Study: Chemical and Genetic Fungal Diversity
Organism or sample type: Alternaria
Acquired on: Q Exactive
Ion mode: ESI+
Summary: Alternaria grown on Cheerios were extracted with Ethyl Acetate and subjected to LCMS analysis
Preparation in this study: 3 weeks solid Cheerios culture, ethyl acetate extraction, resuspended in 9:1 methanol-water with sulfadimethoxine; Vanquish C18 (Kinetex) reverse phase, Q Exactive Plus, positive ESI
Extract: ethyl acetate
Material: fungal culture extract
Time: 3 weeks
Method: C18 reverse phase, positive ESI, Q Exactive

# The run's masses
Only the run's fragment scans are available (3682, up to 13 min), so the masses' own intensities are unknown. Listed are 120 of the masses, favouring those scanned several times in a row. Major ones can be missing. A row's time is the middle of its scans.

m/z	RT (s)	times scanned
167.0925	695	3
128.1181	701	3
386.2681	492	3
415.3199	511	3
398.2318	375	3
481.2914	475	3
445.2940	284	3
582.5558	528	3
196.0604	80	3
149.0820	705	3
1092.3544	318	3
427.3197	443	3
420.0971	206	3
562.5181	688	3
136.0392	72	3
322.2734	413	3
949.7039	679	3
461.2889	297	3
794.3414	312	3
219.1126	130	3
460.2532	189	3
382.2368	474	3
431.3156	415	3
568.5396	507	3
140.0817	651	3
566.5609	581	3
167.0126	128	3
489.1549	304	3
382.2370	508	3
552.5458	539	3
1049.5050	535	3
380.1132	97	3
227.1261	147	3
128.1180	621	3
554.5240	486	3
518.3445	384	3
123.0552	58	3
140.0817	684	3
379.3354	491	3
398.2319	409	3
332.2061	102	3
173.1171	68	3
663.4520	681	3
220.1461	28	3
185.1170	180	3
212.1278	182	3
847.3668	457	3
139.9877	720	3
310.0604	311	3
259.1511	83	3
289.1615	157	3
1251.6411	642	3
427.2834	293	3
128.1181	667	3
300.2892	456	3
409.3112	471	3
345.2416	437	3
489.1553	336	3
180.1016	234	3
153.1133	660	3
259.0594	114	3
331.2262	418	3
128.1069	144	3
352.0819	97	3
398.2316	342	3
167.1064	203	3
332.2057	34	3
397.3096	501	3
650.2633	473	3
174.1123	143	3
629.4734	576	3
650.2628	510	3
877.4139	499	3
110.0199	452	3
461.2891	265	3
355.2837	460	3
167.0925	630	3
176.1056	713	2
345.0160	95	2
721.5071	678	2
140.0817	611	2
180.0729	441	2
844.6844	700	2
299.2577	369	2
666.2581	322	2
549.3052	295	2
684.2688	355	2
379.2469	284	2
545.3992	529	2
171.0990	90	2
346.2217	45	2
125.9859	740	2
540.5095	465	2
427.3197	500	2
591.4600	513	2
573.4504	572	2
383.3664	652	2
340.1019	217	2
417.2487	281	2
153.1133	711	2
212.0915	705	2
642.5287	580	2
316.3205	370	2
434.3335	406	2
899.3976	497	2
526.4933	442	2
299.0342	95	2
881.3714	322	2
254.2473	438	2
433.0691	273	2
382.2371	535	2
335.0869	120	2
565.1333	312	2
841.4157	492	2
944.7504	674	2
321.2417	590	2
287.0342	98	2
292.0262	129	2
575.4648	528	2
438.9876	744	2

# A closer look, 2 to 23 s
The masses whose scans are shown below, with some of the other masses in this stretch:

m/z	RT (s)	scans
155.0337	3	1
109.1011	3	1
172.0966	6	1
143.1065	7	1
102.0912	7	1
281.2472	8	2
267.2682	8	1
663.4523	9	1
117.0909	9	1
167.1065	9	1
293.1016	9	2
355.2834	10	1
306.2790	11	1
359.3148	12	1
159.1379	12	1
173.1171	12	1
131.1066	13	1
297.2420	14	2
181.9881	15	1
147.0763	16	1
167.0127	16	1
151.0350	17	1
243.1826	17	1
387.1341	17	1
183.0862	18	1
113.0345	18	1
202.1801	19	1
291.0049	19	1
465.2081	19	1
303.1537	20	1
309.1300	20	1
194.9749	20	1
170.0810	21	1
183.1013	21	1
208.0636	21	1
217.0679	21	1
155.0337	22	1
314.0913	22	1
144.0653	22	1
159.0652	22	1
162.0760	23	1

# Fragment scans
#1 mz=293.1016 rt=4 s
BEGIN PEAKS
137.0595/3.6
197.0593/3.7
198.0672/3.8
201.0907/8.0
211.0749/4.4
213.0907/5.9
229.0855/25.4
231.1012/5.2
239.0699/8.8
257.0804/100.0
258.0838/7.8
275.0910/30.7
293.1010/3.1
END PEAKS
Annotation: Putatively Altenuene (C15H16O6, [M+H]+): COc1cc(O)c2c(c1)C1=CC(O)C(O)CC1(C)OC2=O. Compound class: Organoheterocyclic compounds > Benzopyrans.
Annotated peaks: m/z 293.1010 C15H17O6+ precursor | m/z 275.0910 C15H15O5+ (H2O lost) | m/z 257.0804 C15H13O4+ (2 H2O lost) | m/z 239.0699 C15H11O3+ (3 H2O lost) | m/z 231.1012 C14H15O3+ (CH2O3 lost) | m/z 229.0855 C14H13O3+ (CH2O2 + H2O lost) | m/z 213.0907 C14H13O2+ (CH4O4 lost) | m/z 211.0749 C14H11O2+ | m/z 201.0907 C13H13O2+ (C2H4O4 lost) | m/z 197.0593 C13H9O2+

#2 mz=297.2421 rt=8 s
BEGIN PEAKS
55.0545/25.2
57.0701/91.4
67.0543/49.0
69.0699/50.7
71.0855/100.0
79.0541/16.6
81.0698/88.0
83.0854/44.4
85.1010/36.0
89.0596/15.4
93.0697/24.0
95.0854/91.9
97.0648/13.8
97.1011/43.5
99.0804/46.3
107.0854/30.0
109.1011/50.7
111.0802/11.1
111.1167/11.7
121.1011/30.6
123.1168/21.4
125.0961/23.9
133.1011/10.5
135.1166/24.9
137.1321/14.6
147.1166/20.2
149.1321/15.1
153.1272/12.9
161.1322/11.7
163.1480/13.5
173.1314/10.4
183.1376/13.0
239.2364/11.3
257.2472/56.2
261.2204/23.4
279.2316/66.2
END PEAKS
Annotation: Ion formula C18H33O3+; adduct and structure open. Possibly formed in the source.
Annotated peaks: m/z 279.2316 C18H31O2+ (H2O lost) | m/z 261.2204 C18H29O+ (2 H2O lost) | m/z 239.2364 C16H31O+ (C2H2O2 lost) | m/z 183.1376 C11H19O2+ | m/z 163.1480 C12H19+ | m/z 161.1322 C12H17+ | m/z 153.1272 C10H17O+ | m/z 149.1321 C11H17+ | m/z 147.1166 C11H15+ | m/z 137.1321 C10H17+ | m/z 135.1166 C10H15+ | m/z 133.1011 C10H13+ | m/z 125.0961 C8H13O+ | m/z 123.1168 C9H15+ | m/z 111.1167 C8H15+ | m/z 111.0802 C7H11O+ | m/z 109.1011 C8H13+ | m/z 107.0854 C8H11+ | m/z 99.0804 C6H11O+ | m/z 97.1011 C7H13+ | m/z 97.0648 C6H9O+ | m/z 95.0854 C7H11+ | m/z 93.0697 C7H9+ | m/z 85.1010 C6H13+ | m/z 83.0854 C6H11+ | m/z 81.0698 C6H9+ | m/z 79.0541 C6H7+ | m/z 71.0855 C5H11+ | m/z 69.0699 C5H9+ | m/z 67.0543 C5H7+ | m/z 57.0701 C4H9+ | m/z 55.0545 C4H7+

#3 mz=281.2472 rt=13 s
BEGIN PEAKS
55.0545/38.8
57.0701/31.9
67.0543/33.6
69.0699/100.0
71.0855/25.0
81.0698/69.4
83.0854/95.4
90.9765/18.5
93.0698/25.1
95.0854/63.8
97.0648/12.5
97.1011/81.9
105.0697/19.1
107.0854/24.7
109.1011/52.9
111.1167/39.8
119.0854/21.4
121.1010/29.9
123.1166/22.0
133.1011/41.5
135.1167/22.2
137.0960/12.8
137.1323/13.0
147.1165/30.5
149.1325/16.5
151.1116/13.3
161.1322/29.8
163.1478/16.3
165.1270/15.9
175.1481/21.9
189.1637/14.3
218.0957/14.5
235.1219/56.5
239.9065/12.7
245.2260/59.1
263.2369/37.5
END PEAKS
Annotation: Ion formula C18H33O2+; adduct and structure open. Class: Fatty Acyls.
Annotated peaks: m/z 263.2369 C18H31O+ (H2O lost) | m/z 245.2260 C18H29+ (2 H2O lost) | m/z 165.1270 C11H17O+ | m/z 163.1478 C12H19+ | m/z 151.1116 C10H15O+ | m/z 149.1325 C11H17+ | m/z 147.1165 C11H15+ | m/z 137.1323 C10H17+ | m/z 137.0960 C9H13O+ | m/z 135.1167 C10H15+ | m/z 133.1011 C10H13+ | m/z 123.1166 C9H15+ | m/z 119.0854 C9H11+ | m/z 111.1167 C8H15+ | m/z 109.1011 C8H13+ | m/z 107.0854 C8H11+ | m/z 105.0697 C8H9+ | m/z 97.1011 C7H13+ | m/z 97.0648 C6H9O+ | m/z 95.0854 C7H11+ | m/z 93.0698 C7H9+ | m/z 83.0854 C6H11+ | m/z 81.0698 C6H9+ | m/z 71.0855 C5H11+ | m/z 69.0699 C5H9+ | m/z 67.0543 C5H7+ | m/z 57.0701 C4H9+ | m/z 55.0545 C4H7+

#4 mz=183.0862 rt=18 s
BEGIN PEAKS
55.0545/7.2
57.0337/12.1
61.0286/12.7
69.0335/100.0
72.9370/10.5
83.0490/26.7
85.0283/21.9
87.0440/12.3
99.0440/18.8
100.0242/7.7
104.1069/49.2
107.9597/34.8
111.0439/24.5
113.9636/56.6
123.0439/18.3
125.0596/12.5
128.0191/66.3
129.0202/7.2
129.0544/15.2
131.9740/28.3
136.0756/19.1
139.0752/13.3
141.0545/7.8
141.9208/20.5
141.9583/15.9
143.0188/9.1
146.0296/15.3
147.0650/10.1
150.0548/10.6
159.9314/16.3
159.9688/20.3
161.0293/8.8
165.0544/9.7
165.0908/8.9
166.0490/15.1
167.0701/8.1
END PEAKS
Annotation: Ion C6H15O6+, likely [M+H]+ of C6H14O6; structure open. Much of the strong signal is not assigned to this ion.

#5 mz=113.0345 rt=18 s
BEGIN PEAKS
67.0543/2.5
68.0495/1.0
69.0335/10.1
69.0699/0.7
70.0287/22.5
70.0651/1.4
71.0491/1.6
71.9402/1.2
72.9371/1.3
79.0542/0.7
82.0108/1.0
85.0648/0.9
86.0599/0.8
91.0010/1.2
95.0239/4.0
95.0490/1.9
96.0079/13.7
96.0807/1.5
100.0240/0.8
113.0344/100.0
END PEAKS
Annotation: Ion C4H5N2O2+, likely [M+H]+ of C4H4N2O2; structure open. This scan alone may not settle the call.
Candidates for C4H4N2O2 [M+H]+, with the chance of each: Uracil, O=c1cc[nH]c(=O)[nH]1 (0.24) | 4-iminooxazin-3-one, N=c1cco[nH]c1=O (0.05) | not listed (0.71)
Annotated peaks: m/z 113.0344 C4H5N2O2+ precursor | m/z 96.0079 C4H2NO2+ (NH3 lost) | m/z 95.0239 C4H3N2O+ (H2O lost) | m/z 70.0287 C3H4NO+ (HNCO lost)

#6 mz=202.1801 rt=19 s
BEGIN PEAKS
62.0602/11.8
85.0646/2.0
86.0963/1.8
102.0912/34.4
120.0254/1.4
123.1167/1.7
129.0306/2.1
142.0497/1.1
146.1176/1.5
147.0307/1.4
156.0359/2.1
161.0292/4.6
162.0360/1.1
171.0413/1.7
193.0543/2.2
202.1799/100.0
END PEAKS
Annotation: Ion formula C11H24NO2+; adduct and structure open. This scan alone may not settle the call.
Candidates for C11H23NO2 [M+H]+, with the chance of each: 4-Hydroxy-1-(2-hydroxyethyl)-2,2,6,6-tetramethylpiperidine, CC1(C)CC(O)CC(C)(C)N1CCO (0.29) | not listed (0.71)
Annotated peaks: m/z 202.1799 C11H24NO2+ precursor | m/z 146.1176 C7H16NO2+ (C4H8 lost) | m/z 123.1167 C9H15+ | m/z 102.0912 C5H12NO+ | m/z 86.0963 C5H12N+ | m/z 85.0646 C5H9O+ | m/z 62.0602 C2H8NO+

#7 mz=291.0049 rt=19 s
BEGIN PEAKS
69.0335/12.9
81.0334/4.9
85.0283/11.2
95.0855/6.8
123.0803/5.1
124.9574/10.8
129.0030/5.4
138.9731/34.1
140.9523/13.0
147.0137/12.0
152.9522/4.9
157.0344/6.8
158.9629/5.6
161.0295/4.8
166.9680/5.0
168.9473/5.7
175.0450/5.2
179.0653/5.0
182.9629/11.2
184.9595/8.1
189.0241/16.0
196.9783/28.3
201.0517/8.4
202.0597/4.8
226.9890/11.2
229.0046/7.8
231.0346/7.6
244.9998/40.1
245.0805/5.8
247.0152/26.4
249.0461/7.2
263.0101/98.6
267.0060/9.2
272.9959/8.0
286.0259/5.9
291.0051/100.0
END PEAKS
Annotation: Neutral losses: CO to 263.0101, CO2 to 247.0152, CH2O2 to 244.9998, CH2O2 + H2O to 226.9890. Fragments with one fitting formula: 85.0283 C4H5O2+, 69.0335 C4H5O+.

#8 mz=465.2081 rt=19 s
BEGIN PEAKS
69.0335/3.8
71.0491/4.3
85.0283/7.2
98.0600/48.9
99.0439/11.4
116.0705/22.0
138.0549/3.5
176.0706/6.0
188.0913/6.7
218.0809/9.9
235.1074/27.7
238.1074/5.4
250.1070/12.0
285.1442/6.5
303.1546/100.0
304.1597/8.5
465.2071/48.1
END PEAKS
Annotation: [M+H]+ of C19H32N2O11; a weak lead is COC1=C(NC(CCC(N)=O)COC2OC(CO)C(O)C(O)C2O)CC(O)(CO)CC1=O or something close to it.
Candidates for C19H32N2O11 [M+H]+, with the chance of each: COC1=C(NC(CCC(N)=O)COC2OC(CO)C(O)C(O)C2O)CC(O)(CO)CC1=O (0.26) | COC1=C(NC(CCC(N)=O)COC2C(CO)OC(O)C(O)C2O)CC(O)(CO)CC1=O (0.13) | not listed (0.61)
Annotated peaks: m/z 465.2071 C19H33N2O11+ precursor | m/z 303.1546 C13H23N2O6+ | m/z 285.1442 C13H21N2O5+ | m/z 250.1070 C13H16NO4+ | m/z 238.1074 C12H16NO4+ | m/z 235.1074 C12H15N2O3+ | m/z 218.0809 C12H12NO3+ | m/z 188.0913 C8H14NO4+ | m/z 176.0706 C10H10NO2+ | m/z 116.0705 C5H10NO2+ | m/z 99.0439 C5H7O2+ | m/z 98.0600 C5H8NO+ | m/z 85.0283 C4H5O2+ | m/z 71.0491 C4H7O+

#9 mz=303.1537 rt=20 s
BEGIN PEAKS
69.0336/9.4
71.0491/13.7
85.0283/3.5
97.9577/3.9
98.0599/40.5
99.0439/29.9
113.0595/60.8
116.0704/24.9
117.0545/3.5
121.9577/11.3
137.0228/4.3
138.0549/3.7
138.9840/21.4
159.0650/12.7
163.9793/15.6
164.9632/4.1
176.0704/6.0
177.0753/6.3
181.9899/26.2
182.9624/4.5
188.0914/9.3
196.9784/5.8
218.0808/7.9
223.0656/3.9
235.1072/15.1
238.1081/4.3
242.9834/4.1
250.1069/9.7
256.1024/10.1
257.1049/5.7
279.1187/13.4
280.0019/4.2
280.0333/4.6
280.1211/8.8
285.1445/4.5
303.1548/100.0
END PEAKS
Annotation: Ion formula probably C13H23N2O6+. This scan alone may not settle the call.
Annotated peaks: m/z 303.1548 C13H23N2O6+ precursor | m/z 285.1445 C13H21N2O5+ (H2O lost) | m/z 250.1069 C13H16NO4+ (2 H2O + NH3 lost) | m/z 235.1072 C12H15N2O3+ | m/z 218.0808 C12H12NO3+ | m/z 188.0914 C8H14NO4+ | m/z 177.0753 C7H13O5+ | m/z 176.0704 C10H10NO2+ | m/z 159.0650 C7H11O4+ | m/z 138.0549 C7H8NO2+ | m/z 137.0228 C7H5O3+ | m/z 117.0545 C5H9O3+ | m/z 116.0704 C5H10NO2+ | m/z 113.0595 C6H9O2+ | m/z 99.0439 C5H7O2+ | m/z 98.0599 C5H8NO+ | m/z 85.0283 C4H5O2+ | m/z 71.0491 C4H7O+ | m/z 69.0336 C4H5O+

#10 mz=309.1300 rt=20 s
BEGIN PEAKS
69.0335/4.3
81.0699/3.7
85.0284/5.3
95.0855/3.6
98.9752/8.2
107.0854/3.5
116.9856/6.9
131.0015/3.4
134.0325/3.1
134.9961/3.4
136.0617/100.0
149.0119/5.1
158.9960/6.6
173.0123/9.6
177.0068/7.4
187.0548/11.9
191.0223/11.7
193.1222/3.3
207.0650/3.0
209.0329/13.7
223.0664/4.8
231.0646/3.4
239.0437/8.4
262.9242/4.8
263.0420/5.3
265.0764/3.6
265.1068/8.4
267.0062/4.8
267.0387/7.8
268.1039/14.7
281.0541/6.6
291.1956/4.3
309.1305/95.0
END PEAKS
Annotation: Ion C12H17N6O4+, likely [M+H]+ of C12H16N6O4; structure open. This scan alone may not settle the call.
Candidates for C12H16N6O4 [M+H]+, with the chance of each: NECA, CCNC(=O)C1OC(n2cnc3c(N)ncnc32)C(O)C1O (0.22) | not listed (0.78)
Annotated peaks: m/z 309.1305 C12H17N6O4+ precursor | m/z 268.1039 C10H14N5O4+ (C2H3N lost) | m/z 136.0617 C5H6N5+ | m/z 85.0284 C4H5O2+ | m/z 69.0335 C4H5O+

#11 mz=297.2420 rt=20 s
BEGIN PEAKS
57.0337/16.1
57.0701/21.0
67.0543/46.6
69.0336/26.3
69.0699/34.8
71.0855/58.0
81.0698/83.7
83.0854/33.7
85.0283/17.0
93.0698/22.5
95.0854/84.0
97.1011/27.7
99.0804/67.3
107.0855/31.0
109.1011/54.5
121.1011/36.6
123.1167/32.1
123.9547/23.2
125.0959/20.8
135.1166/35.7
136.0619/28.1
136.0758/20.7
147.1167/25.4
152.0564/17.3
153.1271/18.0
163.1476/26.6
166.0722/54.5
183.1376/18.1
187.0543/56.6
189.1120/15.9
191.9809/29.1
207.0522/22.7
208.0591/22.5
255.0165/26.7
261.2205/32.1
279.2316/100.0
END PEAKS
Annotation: Ion formula C18H33O3+; adduct and structure open.
Annotated peaks: m/z 279.2316 C18H31O2+ (H2O lost) | m/z 261.2205 C18H29O+ (2 H2O lost) | m/z 183.1376 C11H19O2+ | m/z 163.1476 C12H19+ | m/z 153.1271 C10H17O+ | m/z 147.1167 C11H15+ | m/z 135.1166 C10H15+ | m/z 125.0959 C8H13O+ | m/z 123.1167 C9H15+ | m/z 109.1011 C8H13+ | m/z 107.0855 C8H11+ | m/z 99.0804 C6H11O+ | m/z 97.1011 C7H13+ | m/z 95.0854 C7H11+ | m/z 93.0698 C7H9+ | m/z 85.0283 C4H5O2+ | m/z 83.0854 C6H11+ | m/z 81.0698 C6H9+ | m/z 71.0855 C5H11+ | m/z 69.0699 C5H9+ | m/z 69.0336 C4H5O+ | m/z 67.0543 C5H7+ | m/z 57.0701 C4H9+ | m/z 57.0337 C3H5O+

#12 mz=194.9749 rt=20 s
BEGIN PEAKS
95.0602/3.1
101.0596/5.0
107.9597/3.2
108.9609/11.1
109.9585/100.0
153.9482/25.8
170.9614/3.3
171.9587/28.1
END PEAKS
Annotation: Reads as inorganic or metal-containing ion.

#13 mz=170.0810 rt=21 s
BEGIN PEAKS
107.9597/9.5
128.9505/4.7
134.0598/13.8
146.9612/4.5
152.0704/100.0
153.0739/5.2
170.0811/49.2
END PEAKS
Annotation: Ion C8H12NO3+, likely [M+H]+ of C8H11NO3; structure open. Class: Pyridines and derivatives.
Candidates for C8H11NO3 [M+H]+, with the chance of each: pyridoxine, Cc1ncc(CO)c(CO)c1O (0.39) | not listed (0.61)
Annotated peaks: m/z 170.0811 C8H12NO3+ precursor | m/z 152.0704 C8H10NO2+ (H2O lost) | m/z 134.0598 C8H8NO+ (2 H2O lost)

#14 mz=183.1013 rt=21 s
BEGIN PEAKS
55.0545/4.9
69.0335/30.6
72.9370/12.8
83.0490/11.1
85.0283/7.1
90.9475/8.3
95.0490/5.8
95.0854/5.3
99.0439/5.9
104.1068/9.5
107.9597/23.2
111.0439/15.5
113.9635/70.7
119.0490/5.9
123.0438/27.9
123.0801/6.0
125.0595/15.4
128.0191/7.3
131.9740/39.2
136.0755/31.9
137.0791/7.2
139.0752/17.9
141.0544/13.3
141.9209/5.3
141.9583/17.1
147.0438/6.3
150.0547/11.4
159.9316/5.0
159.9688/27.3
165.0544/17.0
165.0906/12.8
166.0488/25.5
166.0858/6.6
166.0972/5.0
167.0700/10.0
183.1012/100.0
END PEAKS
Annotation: Ion C10H15O3+, likely [M+H]+ of C10H14O3; structure open. Much of the strong signal is not assigned to this ion.

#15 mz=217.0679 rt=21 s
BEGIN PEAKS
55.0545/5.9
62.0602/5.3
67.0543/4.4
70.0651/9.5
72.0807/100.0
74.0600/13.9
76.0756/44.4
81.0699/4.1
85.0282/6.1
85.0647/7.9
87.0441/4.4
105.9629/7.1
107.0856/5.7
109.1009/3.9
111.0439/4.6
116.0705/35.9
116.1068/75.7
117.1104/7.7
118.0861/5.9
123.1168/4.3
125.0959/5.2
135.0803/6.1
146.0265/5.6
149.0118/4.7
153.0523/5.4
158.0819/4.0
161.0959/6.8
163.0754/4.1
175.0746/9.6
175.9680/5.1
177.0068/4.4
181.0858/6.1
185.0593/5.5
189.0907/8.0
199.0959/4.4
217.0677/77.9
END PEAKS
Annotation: Ion formula probably C7H14NaO6+. This scan alone may not settle the call.

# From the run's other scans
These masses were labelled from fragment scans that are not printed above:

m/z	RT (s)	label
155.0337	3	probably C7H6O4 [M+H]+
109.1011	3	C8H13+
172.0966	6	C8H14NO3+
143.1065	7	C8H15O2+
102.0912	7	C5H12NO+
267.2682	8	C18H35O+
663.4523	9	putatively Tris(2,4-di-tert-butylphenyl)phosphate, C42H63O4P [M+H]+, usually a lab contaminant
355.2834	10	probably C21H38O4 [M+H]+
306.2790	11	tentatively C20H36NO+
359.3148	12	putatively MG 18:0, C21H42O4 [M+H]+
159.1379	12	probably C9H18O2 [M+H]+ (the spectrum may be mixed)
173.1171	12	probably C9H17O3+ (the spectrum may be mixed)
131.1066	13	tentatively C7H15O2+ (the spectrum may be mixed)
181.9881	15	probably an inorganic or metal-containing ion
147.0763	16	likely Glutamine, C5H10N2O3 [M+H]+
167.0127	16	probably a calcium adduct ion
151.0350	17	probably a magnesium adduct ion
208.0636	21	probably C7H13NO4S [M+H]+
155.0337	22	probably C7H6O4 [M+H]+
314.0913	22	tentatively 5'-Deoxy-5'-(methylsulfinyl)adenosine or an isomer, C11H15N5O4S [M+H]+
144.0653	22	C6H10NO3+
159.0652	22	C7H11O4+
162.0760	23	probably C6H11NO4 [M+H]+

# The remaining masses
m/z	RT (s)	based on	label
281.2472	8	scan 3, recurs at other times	C18H33O2+ (perhaps background, or a peak's tail)
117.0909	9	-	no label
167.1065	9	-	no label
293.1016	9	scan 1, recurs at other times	putatively Altenuene, C15H16O6 [M+H]+ (perhaps background, or a peak's tail)
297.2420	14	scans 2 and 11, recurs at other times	C18H33O3+ (perhaps background, or a peak's tail)
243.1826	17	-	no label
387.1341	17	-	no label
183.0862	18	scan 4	probably C6H14O6 [M+H]+ (the spectrum may be mixed)
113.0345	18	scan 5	probably C4H4N2O2 [M+H]+
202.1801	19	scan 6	probably C11H24NO2+
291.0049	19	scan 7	no label
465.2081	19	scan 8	tentatively COC1=C(NC(CCC(N)=O)COC2OC(CO)C(O)C(O)C2O)CC(O)(CO)CC1=O or an isomer, C19H32N2O11 [M+H]+
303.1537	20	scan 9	tentatively C13H23N2O6+
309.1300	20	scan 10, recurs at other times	probably C12H16N6O4 [M+H]+ (perhaps background, or a peak's tail)
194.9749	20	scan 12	probably an inorganic or metal-containing ion
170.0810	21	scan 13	probably C8H11NO3 [M+H]+
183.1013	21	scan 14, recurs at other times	probably C10H14O3 [M+H]+ (the spectrum may be mixed) (perhaps background, or a peak's tail)
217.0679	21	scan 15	tentatively C7H14NaO6+